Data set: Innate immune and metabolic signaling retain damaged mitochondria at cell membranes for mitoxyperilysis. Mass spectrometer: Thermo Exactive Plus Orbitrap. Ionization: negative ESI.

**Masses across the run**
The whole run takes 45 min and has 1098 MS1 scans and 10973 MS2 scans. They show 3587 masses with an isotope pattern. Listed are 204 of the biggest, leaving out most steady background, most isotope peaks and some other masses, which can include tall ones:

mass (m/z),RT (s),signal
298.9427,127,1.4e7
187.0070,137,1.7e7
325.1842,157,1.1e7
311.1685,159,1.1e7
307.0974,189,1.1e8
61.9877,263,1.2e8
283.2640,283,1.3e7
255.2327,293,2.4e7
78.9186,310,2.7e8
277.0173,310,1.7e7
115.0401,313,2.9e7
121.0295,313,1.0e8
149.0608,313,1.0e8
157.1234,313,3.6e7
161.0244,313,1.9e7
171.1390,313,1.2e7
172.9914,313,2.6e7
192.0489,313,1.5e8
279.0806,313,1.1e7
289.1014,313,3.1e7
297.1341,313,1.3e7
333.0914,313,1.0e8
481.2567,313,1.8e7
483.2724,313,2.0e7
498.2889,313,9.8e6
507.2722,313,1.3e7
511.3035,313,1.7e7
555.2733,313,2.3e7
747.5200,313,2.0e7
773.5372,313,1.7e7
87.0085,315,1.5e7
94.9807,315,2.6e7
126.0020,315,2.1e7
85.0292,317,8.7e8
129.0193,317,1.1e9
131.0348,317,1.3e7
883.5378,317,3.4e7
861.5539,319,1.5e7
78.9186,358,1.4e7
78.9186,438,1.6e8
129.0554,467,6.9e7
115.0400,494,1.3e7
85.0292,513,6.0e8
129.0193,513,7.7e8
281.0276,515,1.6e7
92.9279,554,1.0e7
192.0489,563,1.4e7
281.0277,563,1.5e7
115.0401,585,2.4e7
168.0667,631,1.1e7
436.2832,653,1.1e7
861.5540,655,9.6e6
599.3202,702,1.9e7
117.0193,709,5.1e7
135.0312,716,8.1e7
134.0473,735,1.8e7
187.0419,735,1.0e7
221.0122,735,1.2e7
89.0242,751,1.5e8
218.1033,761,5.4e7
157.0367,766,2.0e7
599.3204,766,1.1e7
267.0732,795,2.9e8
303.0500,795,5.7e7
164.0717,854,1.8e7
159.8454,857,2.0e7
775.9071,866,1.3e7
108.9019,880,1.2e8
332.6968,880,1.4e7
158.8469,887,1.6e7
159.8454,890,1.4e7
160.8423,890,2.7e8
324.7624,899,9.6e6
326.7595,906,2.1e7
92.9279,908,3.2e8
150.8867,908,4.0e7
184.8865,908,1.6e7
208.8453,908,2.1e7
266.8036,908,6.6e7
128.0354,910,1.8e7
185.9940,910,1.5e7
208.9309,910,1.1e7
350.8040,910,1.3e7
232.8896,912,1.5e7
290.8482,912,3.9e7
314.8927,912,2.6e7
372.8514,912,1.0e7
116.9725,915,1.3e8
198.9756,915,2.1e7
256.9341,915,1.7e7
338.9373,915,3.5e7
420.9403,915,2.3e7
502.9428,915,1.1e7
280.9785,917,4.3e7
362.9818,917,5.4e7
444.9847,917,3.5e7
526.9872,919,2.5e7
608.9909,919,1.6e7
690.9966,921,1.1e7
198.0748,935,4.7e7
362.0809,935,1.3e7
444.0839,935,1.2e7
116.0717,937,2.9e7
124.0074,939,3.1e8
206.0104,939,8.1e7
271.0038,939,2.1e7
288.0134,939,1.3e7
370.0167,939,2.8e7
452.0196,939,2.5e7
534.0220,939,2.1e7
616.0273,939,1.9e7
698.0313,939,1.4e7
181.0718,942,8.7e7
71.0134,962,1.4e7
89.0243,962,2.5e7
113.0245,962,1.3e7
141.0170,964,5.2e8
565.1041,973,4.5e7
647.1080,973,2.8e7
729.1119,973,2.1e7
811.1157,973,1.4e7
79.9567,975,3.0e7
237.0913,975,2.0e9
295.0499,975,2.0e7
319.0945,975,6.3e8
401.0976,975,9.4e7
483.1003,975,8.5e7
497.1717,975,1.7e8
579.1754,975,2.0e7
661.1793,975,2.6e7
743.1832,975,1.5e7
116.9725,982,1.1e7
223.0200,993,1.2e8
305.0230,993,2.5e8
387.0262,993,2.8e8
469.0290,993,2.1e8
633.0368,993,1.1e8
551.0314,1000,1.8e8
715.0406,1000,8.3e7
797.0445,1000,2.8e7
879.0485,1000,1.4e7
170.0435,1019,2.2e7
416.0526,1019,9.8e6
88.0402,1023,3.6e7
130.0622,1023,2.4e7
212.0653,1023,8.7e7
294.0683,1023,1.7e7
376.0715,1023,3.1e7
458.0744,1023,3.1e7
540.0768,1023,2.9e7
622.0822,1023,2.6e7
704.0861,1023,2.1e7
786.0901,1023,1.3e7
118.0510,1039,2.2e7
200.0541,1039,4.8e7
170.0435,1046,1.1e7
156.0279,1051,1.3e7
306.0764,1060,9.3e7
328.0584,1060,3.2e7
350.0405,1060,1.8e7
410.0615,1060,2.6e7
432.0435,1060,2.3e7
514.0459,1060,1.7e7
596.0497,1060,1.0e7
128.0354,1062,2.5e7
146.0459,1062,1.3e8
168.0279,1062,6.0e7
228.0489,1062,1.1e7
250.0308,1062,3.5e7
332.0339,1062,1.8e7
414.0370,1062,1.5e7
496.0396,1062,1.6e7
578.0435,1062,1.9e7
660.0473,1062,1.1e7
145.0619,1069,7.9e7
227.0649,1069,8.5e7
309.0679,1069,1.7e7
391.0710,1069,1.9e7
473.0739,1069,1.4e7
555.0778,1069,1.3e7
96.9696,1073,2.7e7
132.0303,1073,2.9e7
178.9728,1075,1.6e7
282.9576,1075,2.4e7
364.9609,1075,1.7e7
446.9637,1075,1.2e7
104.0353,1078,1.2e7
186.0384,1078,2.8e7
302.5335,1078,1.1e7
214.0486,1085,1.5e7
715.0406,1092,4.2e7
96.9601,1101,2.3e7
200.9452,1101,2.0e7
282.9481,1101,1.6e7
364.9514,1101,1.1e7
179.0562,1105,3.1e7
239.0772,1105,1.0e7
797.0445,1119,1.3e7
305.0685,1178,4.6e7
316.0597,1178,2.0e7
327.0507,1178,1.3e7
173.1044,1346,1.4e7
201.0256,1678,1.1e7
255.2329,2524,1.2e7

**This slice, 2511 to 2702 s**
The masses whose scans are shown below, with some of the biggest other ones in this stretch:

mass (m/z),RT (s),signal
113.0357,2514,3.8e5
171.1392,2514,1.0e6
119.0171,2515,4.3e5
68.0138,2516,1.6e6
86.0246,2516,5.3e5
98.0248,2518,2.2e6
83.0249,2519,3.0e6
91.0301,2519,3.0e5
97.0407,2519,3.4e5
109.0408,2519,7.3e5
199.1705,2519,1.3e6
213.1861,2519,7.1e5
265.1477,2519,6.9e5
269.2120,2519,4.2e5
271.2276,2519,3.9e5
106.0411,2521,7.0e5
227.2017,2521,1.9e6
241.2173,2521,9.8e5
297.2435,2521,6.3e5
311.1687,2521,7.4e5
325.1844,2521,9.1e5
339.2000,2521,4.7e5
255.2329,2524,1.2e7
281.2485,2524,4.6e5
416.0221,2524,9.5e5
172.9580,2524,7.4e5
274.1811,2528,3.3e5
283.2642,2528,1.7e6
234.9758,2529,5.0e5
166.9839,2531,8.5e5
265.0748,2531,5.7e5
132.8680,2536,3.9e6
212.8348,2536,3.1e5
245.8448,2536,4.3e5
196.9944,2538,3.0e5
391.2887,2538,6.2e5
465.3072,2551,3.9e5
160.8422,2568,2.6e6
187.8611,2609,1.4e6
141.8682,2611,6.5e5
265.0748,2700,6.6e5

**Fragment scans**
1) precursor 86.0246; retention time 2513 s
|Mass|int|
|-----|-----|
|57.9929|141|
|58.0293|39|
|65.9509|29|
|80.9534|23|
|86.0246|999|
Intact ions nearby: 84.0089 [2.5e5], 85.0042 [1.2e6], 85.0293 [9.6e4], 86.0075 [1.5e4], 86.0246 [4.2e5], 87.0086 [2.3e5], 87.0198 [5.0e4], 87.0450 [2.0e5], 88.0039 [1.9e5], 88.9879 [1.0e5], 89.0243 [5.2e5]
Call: Ion C3H4NO2-, likely [M-H]- of C3H5NO2; structure open. Confidence 0.86.
Candidates for C3H5NO2 [M-H]-, with the chance of each: Dehydroalanine, C=C(N)C(=O)O 33% | 4,5-dihydro-1,2-oxazol-3-ol, OC1=NOCC1 5% | not listed 62%
Peak assignments: 86.0246: precursor | 58.0293: C2H4NO- loss of CO | 57.9929: CNO2- loss of C2H4

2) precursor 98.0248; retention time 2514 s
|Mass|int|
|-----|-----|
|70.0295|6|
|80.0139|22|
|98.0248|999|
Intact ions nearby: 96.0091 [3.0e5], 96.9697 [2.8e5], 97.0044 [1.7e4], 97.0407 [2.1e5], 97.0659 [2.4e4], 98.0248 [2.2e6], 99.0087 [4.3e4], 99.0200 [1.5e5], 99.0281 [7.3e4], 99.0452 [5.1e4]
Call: Ion C4H4NO2-, likely [M-H]- of C4H5NO2; structure open. This scan alone may not settle the call. Confidence 0.83.
Candidates for C4H5NO2 [M-H]-, with the chance of each: 2-(ethynylamino)acetic acid, C#CNCC(=O)O 10% | 3-hydroxy-1,3-dihydropyrrol-2-one, O=C1NC=CC1O (in silico) 9% | Dihydromaleimide, O=C1C=CC(O)N1 5% | not listed 76%
Peak assignments: 98.0248: precursor | 80.0139: C4H2NO- loss of H2O | 70.0295: C3H4NO- loss of CO

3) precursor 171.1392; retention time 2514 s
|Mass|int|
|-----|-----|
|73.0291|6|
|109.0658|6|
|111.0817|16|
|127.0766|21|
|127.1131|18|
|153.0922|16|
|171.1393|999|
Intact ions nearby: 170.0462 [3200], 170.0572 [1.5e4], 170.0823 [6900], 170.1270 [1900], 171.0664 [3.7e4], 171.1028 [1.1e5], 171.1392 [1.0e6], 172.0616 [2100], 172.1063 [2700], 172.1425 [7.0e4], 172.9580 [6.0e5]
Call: Ion C10H19O2-, likely [M-H]- of C10H20O2; structure open. Confidence 0.98.
Peak assignments: 171.1393: precursor | 127.1131: C8H15O- loss of C2H4O | 127.0766: C7H11O2- loss of C3H8 | 111.0817: C7H11O- loss of C3H8O | 109.0658: C7H9O- | 73.0291: C3H5O2- loss of C7H14

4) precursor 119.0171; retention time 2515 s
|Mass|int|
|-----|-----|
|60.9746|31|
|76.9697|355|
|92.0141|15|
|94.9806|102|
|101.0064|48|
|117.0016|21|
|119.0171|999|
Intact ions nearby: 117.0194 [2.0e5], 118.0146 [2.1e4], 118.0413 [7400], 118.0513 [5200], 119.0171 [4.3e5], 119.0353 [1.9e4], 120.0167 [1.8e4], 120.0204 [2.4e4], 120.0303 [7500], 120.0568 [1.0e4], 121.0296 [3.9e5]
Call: Reads as inorganic or metal-containing ion. Confidence 0.80.

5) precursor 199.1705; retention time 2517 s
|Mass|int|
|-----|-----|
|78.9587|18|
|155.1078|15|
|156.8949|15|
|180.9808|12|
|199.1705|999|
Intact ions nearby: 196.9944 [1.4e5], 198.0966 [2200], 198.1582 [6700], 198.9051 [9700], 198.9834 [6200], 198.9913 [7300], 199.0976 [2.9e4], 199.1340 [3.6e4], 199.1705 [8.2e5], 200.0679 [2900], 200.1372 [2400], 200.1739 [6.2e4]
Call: Ion C12H23O2-, likely [M-H]- of C12H24O2; structure open.

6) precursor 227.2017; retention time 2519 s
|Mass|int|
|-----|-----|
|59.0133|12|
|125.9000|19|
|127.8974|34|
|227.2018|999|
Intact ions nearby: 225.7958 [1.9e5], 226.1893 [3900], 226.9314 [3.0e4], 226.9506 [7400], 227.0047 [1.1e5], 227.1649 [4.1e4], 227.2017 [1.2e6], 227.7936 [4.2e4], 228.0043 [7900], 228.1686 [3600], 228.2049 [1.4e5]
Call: Tentative composition C14H27O2-.

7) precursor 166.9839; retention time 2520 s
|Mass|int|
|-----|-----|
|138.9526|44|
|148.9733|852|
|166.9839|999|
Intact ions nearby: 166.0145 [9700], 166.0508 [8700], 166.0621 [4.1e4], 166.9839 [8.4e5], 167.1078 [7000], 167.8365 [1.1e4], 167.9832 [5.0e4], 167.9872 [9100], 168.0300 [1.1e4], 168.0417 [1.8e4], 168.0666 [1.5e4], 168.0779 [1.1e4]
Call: Likely iron adduct ion: FeC3H11O2S-. Confidence 0.82.

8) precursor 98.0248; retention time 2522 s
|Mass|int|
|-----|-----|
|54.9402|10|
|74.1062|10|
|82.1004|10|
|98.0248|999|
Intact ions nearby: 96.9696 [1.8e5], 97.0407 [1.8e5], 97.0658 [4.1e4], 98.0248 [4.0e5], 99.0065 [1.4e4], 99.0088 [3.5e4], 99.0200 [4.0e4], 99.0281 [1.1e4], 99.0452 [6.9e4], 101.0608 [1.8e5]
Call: The ion is C4H4NO2-.

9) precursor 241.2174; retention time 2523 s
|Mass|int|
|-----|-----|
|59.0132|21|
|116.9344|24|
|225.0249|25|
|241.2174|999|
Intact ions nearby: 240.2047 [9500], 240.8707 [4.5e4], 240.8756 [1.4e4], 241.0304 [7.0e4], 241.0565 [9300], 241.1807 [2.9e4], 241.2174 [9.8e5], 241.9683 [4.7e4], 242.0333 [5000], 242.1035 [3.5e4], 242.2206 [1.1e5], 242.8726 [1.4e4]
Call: Ion C15H29O2-, likely [M-H]- of C15H30O2; structure open.

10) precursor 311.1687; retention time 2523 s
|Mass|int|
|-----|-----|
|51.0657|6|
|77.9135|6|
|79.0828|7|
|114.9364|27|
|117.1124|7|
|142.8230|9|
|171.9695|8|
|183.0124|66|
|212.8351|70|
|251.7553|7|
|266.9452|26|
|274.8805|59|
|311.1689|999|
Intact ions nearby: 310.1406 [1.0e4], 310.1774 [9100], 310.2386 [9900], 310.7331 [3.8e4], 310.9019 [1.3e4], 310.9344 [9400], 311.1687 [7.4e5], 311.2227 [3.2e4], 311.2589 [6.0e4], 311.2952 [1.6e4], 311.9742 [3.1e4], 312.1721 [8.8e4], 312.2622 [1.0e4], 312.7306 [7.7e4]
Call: Ion C17H27O3S-, likely [M-H]- of C17H28O3S; structure open.

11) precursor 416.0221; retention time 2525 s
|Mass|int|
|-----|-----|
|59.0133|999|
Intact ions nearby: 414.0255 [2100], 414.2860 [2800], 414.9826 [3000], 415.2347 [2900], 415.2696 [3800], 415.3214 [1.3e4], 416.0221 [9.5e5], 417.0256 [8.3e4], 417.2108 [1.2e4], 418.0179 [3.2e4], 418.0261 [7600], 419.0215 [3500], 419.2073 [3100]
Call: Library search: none. Ranked ion formulas (unconfirmed): C13H10N3O13-, score 0.20. Low-mass fragments fit 59.0133 C2H3O2-.

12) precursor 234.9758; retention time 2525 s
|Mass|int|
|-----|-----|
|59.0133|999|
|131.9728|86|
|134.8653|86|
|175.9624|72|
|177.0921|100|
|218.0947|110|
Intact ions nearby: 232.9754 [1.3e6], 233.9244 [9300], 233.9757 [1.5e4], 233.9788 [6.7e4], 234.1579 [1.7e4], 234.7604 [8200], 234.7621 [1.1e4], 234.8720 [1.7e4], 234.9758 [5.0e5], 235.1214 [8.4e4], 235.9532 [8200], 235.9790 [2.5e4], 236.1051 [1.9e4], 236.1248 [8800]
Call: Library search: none. Ranked ion formulas (unconfirmed): C6H4ClN2O6-, score 0.26. Low-mass fragments fit 59.0133 C2H3O2-.

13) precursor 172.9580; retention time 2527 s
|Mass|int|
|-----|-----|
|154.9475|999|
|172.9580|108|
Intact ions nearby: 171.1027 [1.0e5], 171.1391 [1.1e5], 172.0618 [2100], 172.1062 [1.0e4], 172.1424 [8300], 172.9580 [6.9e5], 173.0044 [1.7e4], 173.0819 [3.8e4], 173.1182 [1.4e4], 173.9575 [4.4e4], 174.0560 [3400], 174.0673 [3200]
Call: Reads as inorganic or metal-containing ion. Confidence 0.80.

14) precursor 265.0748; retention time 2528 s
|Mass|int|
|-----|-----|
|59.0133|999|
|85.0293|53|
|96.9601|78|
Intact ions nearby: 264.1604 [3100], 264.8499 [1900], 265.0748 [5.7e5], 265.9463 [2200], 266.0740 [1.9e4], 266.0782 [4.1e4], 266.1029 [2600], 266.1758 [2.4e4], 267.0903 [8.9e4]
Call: Tentative composition C10H17O6S-. This scan alone may not settle the call. Confidence 0.79.
Peak assignments: 96.9601: HO4S- | 85.0293: C4H5O2- | 59.0133: C2H3O2-

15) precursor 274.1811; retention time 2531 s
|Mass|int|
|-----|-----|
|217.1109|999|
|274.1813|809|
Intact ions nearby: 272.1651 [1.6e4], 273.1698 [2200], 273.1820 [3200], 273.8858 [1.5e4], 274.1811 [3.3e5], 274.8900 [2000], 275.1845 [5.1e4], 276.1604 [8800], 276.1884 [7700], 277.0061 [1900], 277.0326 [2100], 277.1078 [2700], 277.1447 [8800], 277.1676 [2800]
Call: Tentative composition C17H24NO2-. Confidence 0.76.
Candidates for C17H25NO2 [M-H]-, with the chance of each: N-(3,5-ditert-butyl-4-hydroxyphenyl)prop-2-enamide, C=CC(=O)Nc1cc(C(C)(C)C)c(O)c(C(C)(C)C)c1 12% | N-(4-butoxyphenyl)cyclohexanecarboxamide, CCCCOc1ccc(NC(=O)C2CCCCC2)cc1 5% | 3-butyl-3-(3-hydroxyphenyl)-1-methylazepan-2-one, CCCCC1(c2cccc(O)c2)CCCCN(C)C1=O 4% | not listed 79%
Peak assignments: 274.1813: precursor | 217.1109: C13H15NO2-•

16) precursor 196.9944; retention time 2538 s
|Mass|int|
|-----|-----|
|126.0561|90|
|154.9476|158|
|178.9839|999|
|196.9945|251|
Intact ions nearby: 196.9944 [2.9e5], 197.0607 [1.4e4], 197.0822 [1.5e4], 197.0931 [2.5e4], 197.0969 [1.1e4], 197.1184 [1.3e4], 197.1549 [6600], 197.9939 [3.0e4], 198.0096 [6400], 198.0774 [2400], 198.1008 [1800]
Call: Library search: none. Ranked ion formulas (unconfirmed): C7H8Cl2FO-, score 0.65; C5H9O4S2-, score 0.35. If right, neutral C7H9Cl2FO, [M-H]-. If C7H8Cl2FO-: fragment formulas: 178.9839 C7H6Cl2F-, 154.9476 C4H2Cl2FO-. Neutral losses: H2O to 178.9839, C3H6 to 154.9476.

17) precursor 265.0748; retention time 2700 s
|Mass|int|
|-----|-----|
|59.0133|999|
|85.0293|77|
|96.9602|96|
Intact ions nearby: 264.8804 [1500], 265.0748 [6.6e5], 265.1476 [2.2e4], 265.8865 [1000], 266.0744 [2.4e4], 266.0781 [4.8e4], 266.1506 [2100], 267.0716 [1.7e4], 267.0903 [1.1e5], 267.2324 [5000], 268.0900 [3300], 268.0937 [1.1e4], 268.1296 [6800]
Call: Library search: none. Ranked ion formulas (unconfirmed): C10H17O6S-, score 0.79; C13H14ClN2O2-, score 0.12. If right, neutral C10H18O6S, [M-H]-. If C10H17O6S-: fragments: 96.9602 HO4S-, 85.0293 C4H5O2-, 59.0133 C2H3O2-.

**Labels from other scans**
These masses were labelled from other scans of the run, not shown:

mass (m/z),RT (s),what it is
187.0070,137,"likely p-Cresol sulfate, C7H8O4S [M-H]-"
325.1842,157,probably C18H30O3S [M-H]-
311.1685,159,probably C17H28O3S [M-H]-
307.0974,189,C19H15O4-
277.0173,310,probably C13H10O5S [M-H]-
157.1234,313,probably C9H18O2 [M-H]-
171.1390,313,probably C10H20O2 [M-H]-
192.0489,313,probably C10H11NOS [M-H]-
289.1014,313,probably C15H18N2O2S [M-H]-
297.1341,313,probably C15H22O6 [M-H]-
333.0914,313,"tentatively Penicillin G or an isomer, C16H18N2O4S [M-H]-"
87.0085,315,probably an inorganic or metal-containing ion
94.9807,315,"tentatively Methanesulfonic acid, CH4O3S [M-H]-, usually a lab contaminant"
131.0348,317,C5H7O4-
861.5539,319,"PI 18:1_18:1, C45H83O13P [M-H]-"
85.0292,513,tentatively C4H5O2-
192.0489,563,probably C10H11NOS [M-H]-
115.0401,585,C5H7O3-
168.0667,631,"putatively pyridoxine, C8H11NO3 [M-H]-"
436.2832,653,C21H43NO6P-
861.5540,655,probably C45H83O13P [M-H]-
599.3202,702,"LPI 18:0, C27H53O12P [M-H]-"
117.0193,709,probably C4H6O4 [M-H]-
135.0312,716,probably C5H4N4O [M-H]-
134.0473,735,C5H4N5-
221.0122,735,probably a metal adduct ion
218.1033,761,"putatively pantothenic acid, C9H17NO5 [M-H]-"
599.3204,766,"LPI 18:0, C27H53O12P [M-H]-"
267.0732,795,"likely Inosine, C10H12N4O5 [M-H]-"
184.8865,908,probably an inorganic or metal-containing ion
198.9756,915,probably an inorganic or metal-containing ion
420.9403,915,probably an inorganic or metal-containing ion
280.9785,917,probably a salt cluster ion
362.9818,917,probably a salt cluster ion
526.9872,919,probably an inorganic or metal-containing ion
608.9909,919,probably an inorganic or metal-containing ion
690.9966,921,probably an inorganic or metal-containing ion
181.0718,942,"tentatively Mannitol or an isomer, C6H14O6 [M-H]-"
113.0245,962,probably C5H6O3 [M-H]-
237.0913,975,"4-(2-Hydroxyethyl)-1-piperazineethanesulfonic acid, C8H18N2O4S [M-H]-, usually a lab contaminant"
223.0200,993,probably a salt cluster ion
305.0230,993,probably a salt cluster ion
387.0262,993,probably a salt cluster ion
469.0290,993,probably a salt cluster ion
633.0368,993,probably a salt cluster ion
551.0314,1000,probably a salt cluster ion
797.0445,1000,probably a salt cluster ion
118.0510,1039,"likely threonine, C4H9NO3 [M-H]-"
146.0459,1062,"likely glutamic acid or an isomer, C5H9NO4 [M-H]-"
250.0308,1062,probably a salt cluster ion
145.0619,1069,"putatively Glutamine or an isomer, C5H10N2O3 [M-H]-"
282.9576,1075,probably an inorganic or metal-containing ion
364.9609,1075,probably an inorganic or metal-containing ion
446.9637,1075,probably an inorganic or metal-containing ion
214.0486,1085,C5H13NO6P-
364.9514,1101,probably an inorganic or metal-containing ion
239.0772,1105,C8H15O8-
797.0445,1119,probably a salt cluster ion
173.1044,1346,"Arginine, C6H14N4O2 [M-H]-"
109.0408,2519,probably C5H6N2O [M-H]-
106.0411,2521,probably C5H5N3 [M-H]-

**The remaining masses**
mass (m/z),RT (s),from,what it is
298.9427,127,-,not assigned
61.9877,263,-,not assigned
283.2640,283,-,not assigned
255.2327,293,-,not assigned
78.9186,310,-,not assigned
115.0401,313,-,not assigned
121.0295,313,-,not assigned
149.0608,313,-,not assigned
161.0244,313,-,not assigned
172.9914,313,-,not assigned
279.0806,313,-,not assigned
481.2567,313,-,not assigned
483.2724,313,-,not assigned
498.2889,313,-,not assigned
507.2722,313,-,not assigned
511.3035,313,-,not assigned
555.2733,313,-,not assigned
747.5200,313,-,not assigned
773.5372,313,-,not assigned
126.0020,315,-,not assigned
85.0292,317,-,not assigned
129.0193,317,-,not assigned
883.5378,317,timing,probably [M+Na-2H]- of the molecule that gives 861.5539 (PI 18:1_18:1)
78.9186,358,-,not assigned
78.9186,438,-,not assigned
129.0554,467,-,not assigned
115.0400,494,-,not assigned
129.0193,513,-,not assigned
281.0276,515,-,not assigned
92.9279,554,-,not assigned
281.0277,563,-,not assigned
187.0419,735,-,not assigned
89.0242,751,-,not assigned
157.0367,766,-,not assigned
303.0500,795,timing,probably [M+Cl]- of the molecule that gives 267.0732 (likely Inosine)
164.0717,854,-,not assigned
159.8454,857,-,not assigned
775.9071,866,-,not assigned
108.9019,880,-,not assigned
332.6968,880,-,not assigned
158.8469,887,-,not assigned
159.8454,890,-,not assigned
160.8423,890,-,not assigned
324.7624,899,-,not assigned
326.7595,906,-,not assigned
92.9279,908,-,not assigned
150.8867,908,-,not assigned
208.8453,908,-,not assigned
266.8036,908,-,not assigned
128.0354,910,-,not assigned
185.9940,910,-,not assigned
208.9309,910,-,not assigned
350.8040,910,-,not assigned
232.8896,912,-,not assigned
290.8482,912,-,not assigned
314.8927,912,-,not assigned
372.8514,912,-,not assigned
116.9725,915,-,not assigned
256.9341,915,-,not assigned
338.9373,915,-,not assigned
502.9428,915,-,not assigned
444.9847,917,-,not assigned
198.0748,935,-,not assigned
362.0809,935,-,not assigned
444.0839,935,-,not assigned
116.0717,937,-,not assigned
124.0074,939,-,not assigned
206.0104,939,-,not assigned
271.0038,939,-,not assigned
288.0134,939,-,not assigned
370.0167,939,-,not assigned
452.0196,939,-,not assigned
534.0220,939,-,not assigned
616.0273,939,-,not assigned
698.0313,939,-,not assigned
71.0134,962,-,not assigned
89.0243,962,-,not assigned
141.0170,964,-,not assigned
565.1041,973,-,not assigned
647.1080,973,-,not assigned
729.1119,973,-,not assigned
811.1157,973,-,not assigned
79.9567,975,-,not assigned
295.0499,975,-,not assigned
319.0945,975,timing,"probably [M-H+CH3COONa]- of the molecule that gives 237.0913 (C8H18N2O4S), usually a lab contaminant"
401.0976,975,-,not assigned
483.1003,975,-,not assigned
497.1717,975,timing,"probably [2M+Na-2H]- of the molecule that gives 237.0913 (C8H18N2O4S), usually a lab contaminant"
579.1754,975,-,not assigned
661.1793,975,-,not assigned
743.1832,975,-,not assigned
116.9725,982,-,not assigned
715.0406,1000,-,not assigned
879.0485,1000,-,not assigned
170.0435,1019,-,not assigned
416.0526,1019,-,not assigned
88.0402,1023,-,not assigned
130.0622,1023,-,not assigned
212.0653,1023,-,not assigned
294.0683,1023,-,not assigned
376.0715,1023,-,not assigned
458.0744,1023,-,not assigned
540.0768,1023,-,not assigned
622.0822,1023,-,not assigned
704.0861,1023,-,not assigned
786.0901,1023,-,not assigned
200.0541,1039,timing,probably [M-H+CH3COONa]- of the molecule that gives 118.0510 (likely threonine)
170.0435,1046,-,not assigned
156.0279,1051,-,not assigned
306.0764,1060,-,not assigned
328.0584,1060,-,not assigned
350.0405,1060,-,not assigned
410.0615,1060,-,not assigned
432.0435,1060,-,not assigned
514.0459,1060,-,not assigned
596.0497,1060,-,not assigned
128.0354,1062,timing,probably [M-H-H2O]- of the molecule that gives 146.0459 (likely glutamic acid or an isomer)
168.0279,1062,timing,probably [M+Na-2H]- of the molecule that gives 146.0459 (likely glutamic acid or an isomer)
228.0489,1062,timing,probably [M-H+CH3COONa]- of the molecule that gives 146.0459 (likely glutamic acid or an isomer)
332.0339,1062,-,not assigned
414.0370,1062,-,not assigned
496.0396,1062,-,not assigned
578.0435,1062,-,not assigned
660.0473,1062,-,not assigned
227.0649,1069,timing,probably [M-H+CH3COONa]- of the molecule that gives 145.0619 (putatively Glutamine or an isomer)
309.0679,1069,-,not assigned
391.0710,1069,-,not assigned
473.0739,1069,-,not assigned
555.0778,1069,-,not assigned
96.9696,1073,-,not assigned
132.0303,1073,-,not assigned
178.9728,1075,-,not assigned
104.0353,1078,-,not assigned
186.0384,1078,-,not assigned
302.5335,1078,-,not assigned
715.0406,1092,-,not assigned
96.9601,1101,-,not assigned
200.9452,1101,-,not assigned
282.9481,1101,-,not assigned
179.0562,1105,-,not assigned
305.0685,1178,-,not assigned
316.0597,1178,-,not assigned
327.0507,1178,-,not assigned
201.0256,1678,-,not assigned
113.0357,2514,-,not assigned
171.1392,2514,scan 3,probably C10H20O2 [M-H]-
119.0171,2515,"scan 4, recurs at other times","probably an inorganic or metal-containing ion (perhaps background, or a peak's tail)"
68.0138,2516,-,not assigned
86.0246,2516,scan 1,probably C3H5NO2 [M-H]-
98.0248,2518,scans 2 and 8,probably C4H5NO2 [M-H]-
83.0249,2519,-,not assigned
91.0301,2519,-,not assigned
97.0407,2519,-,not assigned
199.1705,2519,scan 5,probably C12H24O2 [M-H]-
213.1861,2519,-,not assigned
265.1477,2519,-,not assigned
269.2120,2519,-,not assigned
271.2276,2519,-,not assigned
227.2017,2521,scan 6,tentatively C14H27O2-
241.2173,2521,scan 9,probably C15H30O2 [M-H]-
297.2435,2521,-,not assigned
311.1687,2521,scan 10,probably C17H28O3S [M-H]-
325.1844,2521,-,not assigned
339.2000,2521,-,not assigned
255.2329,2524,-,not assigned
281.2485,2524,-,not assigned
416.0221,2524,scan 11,not assigned
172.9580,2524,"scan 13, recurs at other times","probably an inorganic or metal-containing ion (perhaps background, or a peak's tail)"
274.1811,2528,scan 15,tentatively C17H24NO2-
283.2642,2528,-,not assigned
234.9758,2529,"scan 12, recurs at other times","not assigned (perhaps background, or a peak's tail)"
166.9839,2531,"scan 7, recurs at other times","probably an iron adduct ion (perhaps background, or a peak's tail)"
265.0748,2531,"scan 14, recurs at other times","tentatively C10H17O6S- (perhaps background, or a peak's tail)"
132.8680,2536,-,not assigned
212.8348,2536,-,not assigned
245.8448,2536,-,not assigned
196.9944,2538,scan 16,not assigned
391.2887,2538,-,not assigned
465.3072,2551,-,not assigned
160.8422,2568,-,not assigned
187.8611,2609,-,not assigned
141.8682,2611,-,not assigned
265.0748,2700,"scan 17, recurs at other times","not assigned (perhaps background, or a peak's tail)"

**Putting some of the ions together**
- At 319 s, 2 masses probably come from one molecule, PI 18:1_18:1 (C45H83O13P): 861.5539 [M-H]- and 883.5378 [M+Na-2H]-.
- At 795 s, 2 masses probably come from one molecule, likely Inosine (C10H12N4O5): 267.0732 [M-H]- and 303.0500 [M+Cl]-.
- At 975 s, 3 masses probably come from one molecule, 4-(2-Hydroxyethyl)-1-piperazineethanesulfonic acid (C8H18N2O4S), usually a lab contaminant: 237.0913 [M-H]-, 319.0945 [M-H+CH3COONa]- and 497.1717 [2M+Na-2H]-.
- At 1039 s, 2 masses probably come from one molecule, likely threonine (C4H9NO3): 118.0510 [M-H]- and 200.0541 [M-H+CH3COONa]-.
- At 1062 s, 4 masses probably come from one molecule, likely glutamic acid or an isomer (C5H9NO4): 146.0459 [M-H]-, 168.0279 [M+Na-2H]-, 228.0489 [M-H+CH3COONa]- and 128.0354 [M-H-H2O]-.
- At 1069 s, 2 masses probably come from one molecule, putatively Glutamine or an isomer (C5H10N2O3): 145.0619 [M-H]- and 227.0649 [M-H+CH3COONa]-.